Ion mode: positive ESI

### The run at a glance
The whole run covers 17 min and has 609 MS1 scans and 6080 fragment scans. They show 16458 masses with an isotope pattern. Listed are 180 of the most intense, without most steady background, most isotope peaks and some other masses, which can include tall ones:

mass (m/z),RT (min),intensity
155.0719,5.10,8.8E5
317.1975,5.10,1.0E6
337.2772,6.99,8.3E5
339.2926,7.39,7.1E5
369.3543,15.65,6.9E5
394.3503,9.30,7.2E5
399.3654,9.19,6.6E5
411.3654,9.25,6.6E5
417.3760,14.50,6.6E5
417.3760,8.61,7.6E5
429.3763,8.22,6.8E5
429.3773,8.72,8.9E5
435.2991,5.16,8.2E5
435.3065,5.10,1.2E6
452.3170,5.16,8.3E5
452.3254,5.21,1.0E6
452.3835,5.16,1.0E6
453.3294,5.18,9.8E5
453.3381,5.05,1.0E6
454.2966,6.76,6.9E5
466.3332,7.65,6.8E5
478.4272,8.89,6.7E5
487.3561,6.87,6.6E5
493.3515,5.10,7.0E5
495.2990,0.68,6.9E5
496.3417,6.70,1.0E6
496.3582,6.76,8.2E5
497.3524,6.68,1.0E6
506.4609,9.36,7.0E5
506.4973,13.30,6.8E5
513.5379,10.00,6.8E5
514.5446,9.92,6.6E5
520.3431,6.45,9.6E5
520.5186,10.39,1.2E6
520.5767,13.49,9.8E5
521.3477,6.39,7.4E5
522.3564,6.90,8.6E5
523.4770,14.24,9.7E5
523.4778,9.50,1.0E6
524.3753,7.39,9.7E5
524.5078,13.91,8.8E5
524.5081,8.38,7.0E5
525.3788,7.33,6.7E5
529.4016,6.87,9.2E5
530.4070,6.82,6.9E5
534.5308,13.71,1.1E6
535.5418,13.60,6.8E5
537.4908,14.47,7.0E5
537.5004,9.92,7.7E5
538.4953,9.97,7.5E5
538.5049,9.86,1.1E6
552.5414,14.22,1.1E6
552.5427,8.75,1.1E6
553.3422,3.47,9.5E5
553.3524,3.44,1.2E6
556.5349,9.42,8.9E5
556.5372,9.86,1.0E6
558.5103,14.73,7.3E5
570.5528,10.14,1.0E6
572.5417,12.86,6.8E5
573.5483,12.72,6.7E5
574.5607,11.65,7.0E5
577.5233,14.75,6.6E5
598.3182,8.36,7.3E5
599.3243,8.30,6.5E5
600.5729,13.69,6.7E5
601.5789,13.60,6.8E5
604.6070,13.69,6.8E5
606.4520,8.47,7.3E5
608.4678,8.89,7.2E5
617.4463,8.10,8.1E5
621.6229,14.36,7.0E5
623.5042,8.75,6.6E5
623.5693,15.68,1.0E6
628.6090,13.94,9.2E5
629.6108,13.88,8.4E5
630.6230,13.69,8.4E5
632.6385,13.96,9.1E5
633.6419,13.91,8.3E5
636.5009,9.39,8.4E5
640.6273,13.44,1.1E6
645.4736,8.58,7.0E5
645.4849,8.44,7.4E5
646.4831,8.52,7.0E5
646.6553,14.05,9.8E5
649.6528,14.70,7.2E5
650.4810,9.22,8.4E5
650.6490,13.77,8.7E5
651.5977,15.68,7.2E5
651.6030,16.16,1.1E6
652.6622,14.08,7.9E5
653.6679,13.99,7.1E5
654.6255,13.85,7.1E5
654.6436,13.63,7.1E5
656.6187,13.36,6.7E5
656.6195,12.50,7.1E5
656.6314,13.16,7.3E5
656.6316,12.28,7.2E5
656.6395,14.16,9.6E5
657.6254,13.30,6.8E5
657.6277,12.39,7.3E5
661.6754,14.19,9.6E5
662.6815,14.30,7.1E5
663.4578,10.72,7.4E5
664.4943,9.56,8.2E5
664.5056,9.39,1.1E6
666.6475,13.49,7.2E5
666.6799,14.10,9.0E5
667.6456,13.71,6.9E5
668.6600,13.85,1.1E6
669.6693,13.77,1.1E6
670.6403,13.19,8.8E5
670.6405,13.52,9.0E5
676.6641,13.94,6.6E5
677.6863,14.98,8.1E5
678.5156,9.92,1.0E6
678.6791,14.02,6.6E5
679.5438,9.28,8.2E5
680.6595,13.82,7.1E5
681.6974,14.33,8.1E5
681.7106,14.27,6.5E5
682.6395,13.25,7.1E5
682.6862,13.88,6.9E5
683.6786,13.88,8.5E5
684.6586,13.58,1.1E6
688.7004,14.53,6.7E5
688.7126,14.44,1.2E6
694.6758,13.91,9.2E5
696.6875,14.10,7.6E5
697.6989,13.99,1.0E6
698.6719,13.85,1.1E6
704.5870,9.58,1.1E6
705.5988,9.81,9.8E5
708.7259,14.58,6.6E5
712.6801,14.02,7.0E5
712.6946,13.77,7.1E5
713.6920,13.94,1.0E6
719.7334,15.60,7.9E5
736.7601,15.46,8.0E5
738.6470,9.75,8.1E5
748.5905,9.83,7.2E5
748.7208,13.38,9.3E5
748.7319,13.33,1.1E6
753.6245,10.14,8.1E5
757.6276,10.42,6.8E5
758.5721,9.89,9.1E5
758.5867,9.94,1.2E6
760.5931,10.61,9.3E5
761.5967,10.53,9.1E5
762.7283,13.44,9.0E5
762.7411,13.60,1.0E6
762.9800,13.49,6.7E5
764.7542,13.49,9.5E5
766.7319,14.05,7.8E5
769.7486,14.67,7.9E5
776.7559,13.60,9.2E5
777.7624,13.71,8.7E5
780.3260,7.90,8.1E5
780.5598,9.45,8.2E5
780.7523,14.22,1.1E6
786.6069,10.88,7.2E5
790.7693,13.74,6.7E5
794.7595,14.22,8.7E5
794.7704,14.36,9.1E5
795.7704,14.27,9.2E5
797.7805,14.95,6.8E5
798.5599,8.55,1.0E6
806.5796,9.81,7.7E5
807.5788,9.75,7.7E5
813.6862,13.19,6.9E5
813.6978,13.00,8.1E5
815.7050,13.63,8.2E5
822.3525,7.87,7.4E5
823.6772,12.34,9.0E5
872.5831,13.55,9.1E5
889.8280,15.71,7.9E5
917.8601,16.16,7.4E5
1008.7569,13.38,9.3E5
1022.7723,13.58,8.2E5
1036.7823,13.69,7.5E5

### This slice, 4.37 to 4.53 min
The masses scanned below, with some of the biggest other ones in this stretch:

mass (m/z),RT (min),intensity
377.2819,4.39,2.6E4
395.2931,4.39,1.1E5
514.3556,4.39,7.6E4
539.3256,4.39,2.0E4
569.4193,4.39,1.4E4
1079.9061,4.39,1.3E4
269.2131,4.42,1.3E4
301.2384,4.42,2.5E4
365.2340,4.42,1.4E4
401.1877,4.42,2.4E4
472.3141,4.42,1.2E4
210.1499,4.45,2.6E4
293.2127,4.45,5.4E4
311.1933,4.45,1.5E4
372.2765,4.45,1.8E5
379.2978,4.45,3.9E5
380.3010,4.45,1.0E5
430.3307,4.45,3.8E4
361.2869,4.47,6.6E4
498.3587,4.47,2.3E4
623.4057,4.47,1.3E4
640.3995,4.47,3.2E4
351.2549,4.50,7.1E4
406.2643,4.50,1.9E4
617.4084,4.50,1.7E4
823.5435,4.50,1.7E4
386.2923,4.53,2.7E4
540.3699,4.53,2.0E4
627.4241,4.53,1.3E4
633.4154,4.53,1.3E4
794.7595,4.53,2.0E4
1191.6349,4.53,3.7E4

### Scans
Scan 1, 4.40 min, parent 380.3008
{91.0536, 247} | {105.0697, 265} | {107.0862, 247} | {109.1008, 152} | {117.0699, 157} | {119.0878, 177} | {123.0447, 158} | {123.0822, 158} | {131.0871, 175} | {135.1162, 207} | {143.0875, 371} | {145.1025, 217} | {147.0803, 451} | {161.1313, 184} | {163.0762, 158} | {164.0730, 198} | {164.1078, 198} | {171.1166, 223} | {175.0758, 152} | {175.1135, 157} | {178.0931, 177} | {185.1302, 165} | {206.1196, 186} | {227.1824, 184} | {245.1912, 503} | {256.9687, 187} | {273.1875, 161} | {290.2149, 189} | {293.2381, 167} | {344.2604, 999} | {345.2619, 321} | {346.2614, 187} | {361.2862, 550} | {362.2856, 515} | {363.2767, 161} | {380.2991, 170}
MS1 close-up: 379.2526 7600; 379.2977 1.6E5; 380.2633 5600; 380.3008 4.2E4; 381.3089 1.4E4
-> Ion formula probably C22H39N2O3+. What was isolated is the M+1 isotope of that ion.

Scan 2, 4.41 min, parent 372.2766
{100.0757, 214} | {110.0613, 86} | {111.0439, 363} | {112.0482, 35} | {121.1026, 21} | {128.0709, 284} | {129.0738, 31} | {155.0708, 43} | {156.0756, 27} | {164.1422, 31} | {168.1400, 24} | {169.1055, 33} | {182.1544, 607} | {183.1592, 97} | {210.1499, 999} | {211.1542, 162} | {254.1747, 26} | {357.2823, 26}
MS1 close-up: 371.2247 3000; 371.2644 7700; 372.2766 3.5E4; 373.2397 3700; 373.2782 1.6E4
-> C20H38NO5+; most likely C20H37NO5 as [M+H]+. No structure assigned.
Annotated peaks:
- 210.1499 = C12H20NO2+
- 182.1544 = C11H20NO+
- 155.0708 = C8H11O3+
- 128.0709 = C6H10NO2+
- 111.0439 = C6H7O2+
- 110.0613 = C6H8NO+
- 100.0757 = C5H10NO+
Possible structures for C20H37NO5 [M+H]+ (probability):
- 19% CCCCOCCOCCOC(=O)CCCCC(=O)NC1CCCCC1 (in silico)
- 81% other

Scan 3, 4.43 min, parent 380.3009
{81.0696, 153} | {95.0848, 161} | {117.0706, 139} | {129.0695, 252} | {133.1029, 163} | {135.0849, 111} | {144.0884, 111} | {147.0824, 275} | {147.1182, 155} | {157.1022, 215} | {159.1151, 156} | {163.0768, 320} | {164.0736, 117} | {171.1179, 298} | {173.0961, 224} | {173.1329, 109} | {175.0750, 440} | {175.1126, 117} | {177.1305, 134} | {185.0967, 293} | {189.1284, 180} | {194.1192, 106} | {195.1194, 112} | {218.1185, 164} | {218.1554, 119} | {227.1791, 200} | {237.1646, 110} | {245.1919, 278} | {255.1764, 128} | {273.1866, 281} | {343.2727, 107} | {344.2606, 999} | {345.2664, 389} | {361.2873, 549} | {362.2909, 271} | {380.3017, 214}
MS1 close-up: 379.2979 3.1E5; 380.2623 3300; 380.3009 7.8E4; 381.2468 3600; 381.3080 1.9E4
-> Ion formula probably C22H39N2O3+. What was isolated is the M+1 isotope of that ion.

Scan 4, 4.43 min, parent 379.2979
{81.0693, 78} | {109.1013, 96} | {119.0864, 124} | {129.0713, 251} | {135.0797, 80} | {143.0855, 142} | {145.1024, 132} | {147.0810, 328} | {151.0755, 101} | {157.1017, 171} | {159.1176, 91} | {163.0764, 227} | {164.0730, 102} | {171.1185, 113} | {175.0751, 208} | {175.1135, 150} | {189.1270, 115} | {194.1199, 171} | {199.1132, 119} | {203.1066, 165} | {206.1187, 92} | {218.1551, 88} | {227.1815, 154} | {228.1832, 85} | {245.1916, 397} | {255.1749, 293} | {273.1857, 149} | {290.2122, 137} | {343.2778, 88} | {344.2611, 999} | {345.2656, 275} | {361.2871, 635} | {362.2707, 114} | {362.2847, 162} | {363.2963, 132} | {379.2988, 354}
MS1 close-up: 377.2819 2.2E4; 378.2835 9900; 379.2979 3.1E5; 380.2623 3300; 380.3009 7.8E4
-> Ion formula probably C22H39N2O3+.
Annotated peaks:
- 379.2988 = C22H39N2O3+ precursor
- 362.2707 = C22H36NO3+
- 361.2871 = C22H37N2O2+
- 344.2611 = C22H34NO2+
- 343.2778 = C22H35N2O+
- 290.2122 = C18H28NO2+
- 245.1916 = C17H25O+
- 218.1551 = C14H20NO+
- 206.1187 = C12H16NO2+
- 203.1066 = C13H15O2+
- 199.1132 = C14H15O+
- 189.1270 = C13H17O+
- 175.1135 = C12H15O+
- 175.0751 = C11H11O2+
- 171.1185 = C13H15+
- 163.0764 = C10H11O2+
- 159.1176 = C12H15+
- 157.1017 = C12H13+
- 151.0755 = C9H11O2+
- 147.0810 = C10H11O+
- 145.1024 = C11H13+
- 143.0855 = C11H11+
- 129.0713 = C10H9+
- 119.0864 = C9H11+
- 109.1013 = C8H13+
- 81.0693 = C6H9+

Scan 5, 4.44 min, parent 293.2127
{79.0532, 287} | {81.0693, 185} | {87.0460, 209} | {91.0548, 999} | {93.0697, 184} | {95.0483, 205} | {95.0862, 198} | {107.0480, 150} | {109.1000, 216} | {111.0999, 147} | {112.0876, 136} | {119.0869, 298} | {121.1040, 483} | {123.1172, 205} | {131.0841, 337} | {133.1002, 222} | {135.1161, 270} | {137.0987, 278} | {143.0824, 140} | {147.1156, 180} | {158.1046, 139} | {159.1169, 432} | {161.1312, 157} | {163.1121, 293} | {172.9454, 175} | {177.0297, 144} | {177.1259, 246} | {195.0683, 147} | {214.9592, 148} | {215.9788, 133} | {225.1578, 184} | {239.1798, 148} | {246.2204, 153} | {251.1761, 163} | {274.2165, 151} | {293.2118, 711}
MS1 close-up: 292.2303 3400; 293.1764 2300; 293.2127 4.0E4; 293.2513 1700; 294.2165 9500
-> Ion formula probably C18H29O3+. This scan alone may not settle the call.

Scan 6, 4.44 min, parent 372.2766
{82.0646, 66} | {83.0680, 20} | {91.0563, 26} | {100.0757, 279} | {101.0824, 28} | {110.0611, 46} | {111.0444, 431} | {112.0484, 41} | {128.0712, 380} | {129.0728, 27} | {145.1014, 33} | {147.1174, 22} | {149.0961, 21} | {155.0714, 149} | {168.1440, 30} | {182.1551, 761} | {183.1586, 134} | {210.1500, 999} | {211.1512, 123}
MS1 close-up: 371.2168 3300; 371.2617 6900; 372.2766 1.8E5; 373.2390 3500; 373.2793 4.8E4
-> C20H38NO5+; most likely C20H37NO5 as [M+H]+. No structure assigned.
Annotated peaks:
- 210.1500 = C12H20NO2+
- 182.1551 = C11H20NO+
- 155.0714 = C8H11O3+
- 128.0712 = C6H10NO2+
- 111.0444 = C6H7O2+
- 110.0611 = C6H8NO+
- 100.0757 = C5H10NO+
- 82.0646 = C5H8N+
Possible structures for C20H37NO5 [M+H]+ (probability):
- 19% CCCCOCCOCCOC(=O)CCCCC(=O)NC1CCCCC1 (in silico)
- 81% other

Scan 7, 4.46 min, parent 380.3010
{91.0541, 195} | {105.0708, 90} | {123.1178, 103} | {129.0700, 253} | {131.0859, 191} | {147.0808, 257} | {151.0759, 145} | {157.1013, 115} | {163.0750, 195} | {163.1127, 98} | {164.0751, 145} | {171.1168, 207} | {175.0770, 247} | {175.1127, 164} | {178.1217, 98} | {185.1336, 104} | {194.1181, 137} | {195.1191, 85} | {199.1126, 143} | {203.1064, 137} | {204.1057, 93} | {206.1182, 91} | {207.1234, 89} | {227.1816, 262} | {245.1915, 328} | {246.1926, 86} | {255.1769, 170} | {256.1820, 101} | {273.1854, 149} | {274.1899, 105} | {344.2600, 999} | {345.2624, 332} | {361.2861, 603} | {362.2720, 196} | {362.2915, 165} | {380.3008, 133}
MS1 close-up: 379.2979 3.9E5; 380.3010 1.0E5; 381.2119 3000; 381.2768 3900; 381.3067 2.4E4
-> Ion formula probably C22H39N2O3+. What was isolated is the M+1 isotope of that ion.

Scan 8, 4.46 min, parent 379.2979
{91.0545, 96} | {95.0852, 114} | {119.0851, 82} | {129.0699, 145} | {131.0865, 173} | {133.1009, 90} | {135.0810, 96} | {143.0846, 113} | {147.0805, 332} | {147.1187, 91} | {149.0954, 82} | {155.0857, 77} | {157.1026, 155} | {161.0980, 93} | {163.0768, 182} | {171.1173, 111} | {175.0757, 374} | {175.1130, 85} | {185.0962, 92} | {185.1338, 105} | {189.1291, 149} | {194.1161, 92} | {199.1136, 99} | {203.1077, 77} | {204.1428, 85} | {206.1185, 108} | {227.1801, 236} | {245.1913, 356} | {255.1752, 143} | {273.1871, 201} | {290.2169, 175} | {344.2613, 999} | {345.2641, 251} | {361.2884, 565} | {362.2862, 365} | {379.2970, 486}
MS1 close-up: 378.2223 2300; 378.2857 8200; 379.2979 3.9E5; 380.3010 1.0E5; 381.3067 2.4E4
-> Ion formula probably C22H39N2O3+. This scan alone may not settle the call.
Annotated peaks:
- 379.2970 = C22H39N2O3+ precursor
- 361.2884 = C22H37N2O2+
- 344.2613 = C22H34NO2+
- 245.1913 = C17H25O+
- 206.1185 = C12H16NO2+
- 203.1077 = C13H15O2+
- 199.1136 = C14H15O+
- 189.1291 = C13H17O+
- 185.1338 = C14H17+
- 185.0962 = C13H13O+
- 175.1130 = C12H15O+
- 175.0757 = C11H11O2+
- 171.1173 = C13H15+
- 163.0768 = C10H11O2+
- 157.1026 = C12H13+
- 155.0857 = C12H11+
- 147.0805 = C10H11O+
- 135.0810 = C9H11O+
- 133.1009 = C10H13+
- 131.0865 = C10H11+
- 129.0699 = C10H9+
- 119.0851 = C9H11+
- 95.0852 = C7H11+
- 91.0545 = C7H7+

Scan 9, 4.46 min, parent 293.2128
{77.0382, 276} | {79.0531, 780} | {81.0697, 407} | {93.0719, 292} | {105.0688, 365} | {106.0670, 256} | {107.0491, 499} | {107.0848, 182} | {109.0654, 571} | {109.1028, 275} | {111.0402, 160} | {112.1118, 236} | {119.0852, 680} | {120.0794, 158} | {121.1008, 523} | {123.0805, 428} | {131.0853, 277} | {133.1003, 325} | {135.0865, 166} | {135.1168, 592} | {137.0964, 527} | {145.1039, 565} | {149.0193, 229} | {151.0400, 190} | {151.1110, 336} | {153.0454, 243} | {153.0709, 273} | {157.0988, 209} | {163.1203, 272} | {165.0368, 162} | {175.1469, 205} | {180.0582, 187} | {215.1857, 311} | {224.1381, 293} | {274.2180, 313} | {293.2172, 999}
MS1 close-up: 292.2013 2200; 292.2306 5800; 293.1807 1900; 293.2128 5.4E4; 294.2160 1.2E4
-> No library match. Formula: undetermined. By mass alone: 135.1168 C10H15+, 131.0853 C10H11+, 119.0852 C9H11+, 81.0697 C6H9+, 77.0382 C6H5+.

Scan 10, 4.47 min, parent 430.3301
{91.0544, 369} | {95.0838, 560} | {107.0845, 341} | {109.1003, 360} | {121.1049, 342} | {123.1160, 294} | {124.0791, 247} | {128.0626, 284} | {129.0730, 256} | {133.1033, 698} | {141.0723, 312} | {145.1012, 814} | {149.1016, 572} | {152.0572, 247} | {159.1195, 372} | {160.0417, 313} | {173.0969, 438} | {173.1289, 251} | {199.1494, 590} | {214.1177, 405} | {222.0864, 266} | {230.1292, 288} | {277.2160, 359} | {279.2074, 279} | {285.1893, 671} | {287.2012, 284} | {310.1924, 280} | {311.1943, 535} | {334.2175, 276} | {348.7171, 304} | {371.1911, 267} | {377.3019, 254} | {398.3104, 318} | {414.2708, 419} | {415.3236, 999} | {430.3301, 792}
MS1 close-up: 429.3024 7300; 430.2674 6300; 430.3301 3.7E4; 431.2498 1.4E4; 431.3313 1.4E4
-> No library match. Formula: undetermined. By mass alone: 145.1012 C11H13+, 91.0544 C7H7+. Often a marker: 91.0544 (benzyl or tropylium); isomers are possible.

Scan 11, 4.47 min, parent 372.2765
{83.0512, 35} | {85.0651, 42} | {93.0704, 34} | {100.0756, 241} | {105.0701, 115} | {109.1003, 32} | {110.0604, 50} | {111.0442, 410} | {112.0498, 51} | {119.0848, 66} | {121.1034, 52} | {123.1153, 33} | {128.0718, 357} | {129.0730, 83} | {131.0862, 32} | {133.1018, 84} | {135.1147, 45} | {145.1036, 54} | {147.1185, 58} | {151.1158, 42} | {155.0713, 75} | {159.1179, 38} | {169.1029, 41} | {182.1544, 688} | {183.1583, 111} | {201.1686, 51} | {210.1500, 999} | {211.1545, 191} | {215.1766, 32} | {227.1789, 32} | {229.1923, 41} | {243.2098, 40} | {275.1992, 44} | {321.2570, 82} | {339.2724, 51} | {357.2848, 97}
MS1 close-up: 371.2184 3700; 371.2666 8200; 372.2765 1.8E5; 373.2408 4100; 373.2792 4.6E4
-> C20H38NO5+; most likely C20H37NO5 as [M+H]+. No structure assigned.
Annotated peaks:
- 210.1500 = C12H20NO2+
- 182.1544 = C11H20NO+
- 169.1029 = C13H13+
- 155.0713 = C8H11O3+
- 133.1018 = C10H13+
- 128.0718 = C6H10NO2+
- 111.0442 = C6H7O2+
- 110.0604 = C6H8NO+
- 105.0701 = C8H9+
- 100.0756 = C5H10NO+
- 85.0651 = C5H9O+
Possible structures for C20H37NO5 [M+H]+ (probability):
- 19% CCCCOCCOCCOC(=O)CCCCC(=O)NC1CCCCC1 (in silico)
- 81% other

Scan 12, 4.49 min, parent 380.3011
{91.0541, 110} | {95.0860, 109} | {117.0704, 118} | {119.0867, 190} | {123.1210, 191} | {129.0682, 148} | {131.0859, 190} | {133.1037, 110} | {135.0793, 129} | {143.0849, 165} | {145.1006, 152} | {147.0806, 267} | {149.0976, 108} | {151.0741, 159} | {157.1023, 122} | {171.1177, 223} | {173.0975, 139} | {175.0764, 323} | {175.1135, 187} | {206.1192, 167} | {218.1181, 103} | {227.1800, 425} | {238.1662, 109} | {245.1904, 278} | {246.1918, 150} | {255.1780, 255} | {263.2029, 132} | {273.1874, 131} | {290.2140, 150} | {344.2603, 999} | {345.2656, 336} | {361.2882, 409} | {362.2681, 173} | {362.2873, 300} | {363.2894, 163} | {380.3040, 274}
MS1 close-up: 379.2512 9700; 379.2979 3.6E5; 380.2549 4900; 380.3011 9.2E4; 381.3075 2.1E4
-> Ion formula probably C22H39N2O3+. What was isolated is the M+1 isotope of that ion.

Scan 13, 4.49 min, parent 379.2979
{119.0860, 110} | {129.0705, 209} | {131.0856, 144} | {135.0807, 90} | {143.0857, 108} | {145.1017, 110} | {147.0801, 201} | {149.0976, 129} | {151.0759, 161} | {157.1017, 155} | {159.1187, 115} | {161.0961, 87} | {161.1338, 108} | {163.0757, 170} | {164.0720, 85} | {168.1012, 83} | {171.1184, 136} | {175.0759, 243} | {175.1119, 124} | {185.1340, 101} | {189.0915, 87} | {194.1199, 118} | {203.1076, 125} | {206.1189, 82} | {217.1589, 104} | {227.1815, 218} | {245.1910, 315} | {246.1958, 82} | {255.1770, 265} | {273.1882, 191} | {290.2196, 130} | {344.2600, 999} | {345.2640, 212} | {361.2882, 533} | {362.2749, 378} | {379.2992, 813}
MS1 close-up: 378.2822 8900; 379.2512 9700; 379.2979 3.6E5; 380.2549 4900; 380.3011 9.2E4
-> C22H39N2O3+; most likely C22H38N2O3 as [M+H]+. No structure assigned.
Annotated peaks:
- 379.2992 = C22H39N2O3+ precursor
- 361.2882 = C22H37N2O2+
- 344.2600 = C22H34NO2+
- 245.1910 = C17H25O+
- 217.1589 = C15H21O+
- 206.1189 = C12H16NO2+
- 203.1076 = C13H15O2+
- 189.0915 = C12H13O2+
- 185.1340 = C14H17+
- 175.1119 = C12H15O+
- 175.0759 = C11H11O2+
- 171.1184 = C13H15+
- 164.0720 = C9H10NO2+
- 163.0757 = C10H11O2+
- 161.1338 = C12H17+
- 161.0961 = C11H13O+
- 157.1017 = C12H13+
- 151.0759 = C9H11O2+
- 149.0976 = C10H13O+
- 147.0801 = C10H11O+
- 145.1017 = C11H13+
- 143.0857 = C11H11+
- 135.0807 = C9H11O+
- 131.0856 = C10H11+
- 129.0705 = C10H9+
- 119.0860 = C9H11+

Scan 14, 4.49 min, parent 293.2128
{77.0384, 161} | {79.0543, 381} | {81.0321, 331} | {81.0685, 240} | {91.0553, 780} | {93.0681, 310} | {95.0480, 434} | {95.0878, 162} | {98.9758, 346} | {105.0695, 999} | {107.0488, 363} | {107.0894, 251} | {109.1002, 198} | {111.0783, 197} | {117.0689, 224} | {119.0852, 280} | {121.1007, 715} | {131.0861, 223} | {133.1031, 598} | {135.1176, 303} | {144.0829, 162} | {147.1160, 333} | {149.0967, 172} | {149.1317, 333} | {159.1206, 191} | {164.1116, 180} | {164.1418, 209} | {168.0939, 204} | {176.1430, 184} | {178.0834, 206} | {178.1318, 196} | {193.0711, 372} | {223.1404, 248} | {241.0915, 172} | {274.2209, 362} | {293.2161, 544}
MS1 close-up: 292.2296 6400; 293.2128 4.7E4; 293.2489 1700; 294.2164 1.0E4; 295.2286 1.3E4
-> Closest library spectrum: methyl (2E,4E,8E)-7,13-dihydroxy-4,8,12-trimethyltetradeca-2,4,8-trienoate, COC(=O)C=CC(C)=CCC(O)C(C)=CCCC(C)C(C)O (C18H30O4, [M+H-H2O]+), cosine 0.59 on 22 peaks; too weak to name it. Tentative formulas, best first: C18H29O3+, score 0.52. Under C18H29O3+: fragment formulas: 149.0967 C10H13O+, 135.1176 C10H15+, 131.0861 C10H11+, 121.1007 C9H13+, 119.0852 C9H11+, 107.0488 C7H7O+, 105.0695 C8H9+, 91.0553 C7H7+, 79.0543 C6H7+, 77.0384 C6H5+.

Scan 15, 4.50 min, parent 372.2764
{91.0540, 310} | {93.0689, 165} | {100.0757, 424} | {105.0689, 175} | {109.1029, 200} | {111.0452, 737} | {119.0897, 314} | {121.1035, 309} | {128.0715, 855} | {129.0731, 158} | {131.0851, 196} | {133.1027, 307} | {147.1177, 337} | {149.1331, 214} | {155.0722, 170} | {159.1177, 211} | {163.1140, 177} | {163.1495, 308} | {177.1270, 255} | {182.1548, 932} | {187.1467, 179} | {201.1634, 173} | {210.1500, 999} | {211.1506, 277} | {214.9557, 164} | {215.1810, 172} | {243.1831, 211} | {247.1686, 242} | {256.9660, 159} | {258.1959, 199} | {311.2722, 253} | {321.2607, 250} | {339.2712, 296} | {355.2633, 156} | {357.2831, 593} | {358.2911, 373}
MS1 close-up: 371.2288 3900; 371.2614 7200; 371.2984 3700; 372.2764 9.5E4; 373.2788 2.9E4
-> Ion formula probably C20H38NO5+.
Annotated peaks:
- 210.1500 = C12H20NO2+
- 201.1634 = C15H21+
- 182.1548 = C11H20NO+
- 177.1270 = C12H17O+
- 163.1495 = C12H19+
- 159.1177 = C12H15+
- 149.1331 = C11H17+
- 147.1177 = C11H15+
- 133.1027 = C10H13+
- 131.0851 = C10H11+
- 128.0715 = C6H10NO2+
- 111.0452 = C6H7O2+
- 100.0757 = C5H10NO+
- 91.0540 = C7H7+

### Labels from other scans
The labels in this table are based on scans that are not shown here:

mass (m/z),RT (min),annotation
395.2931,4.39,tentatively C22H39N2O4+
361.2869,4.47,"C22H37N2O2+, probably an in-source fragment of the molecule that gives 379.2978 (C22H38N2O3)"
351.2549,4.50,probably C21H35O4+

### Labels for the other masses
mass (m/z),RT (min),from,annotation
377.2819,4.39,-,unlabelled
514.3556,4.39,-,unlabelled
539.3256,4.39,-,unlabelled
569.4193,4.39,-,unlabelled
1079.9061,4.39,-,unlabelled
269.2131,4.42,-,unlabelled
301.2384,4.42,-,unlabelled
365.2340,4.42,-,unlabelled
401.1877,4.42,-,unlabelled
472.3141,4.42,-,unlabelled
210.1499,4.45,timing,probably an in-source fragment of the molecule that gives 372.2765 (C20H37NO5)
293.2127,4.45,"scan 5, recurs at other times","tentatively C18H29O3+ (perhaps background, or a peak's tail)"
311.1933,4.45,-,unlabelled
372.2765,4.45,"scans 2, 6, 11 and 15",probably C20H37NO5 [M+H]+
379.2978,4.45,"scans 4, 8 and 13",probably C22H38N2O3 [M+H]+
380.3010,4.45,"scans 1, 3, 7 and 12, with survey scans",probably an isotope peak of 379.2978
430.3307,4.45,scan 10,unlabelled
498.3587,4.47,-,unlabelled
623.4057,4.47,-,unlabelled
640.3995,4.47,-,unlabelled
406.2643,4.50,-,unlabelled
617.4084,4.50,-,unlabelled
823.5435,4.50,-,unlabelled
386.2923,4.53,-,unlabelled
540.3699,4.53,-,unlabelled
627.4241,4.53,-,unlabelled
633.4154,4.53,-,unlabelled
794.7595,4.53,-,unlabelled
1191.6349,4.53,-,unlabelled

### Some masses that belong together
- At 4.45 min, 2 masses probably come from one molecule, C22H38N2O3: 379.2978 [M+H]+ and 361.2869 fragment.
- At 4.45 min, 2 masses probably come from one molecule, C20H37NO5: 372.2765 [M+H]+ and 210.1499 fragment.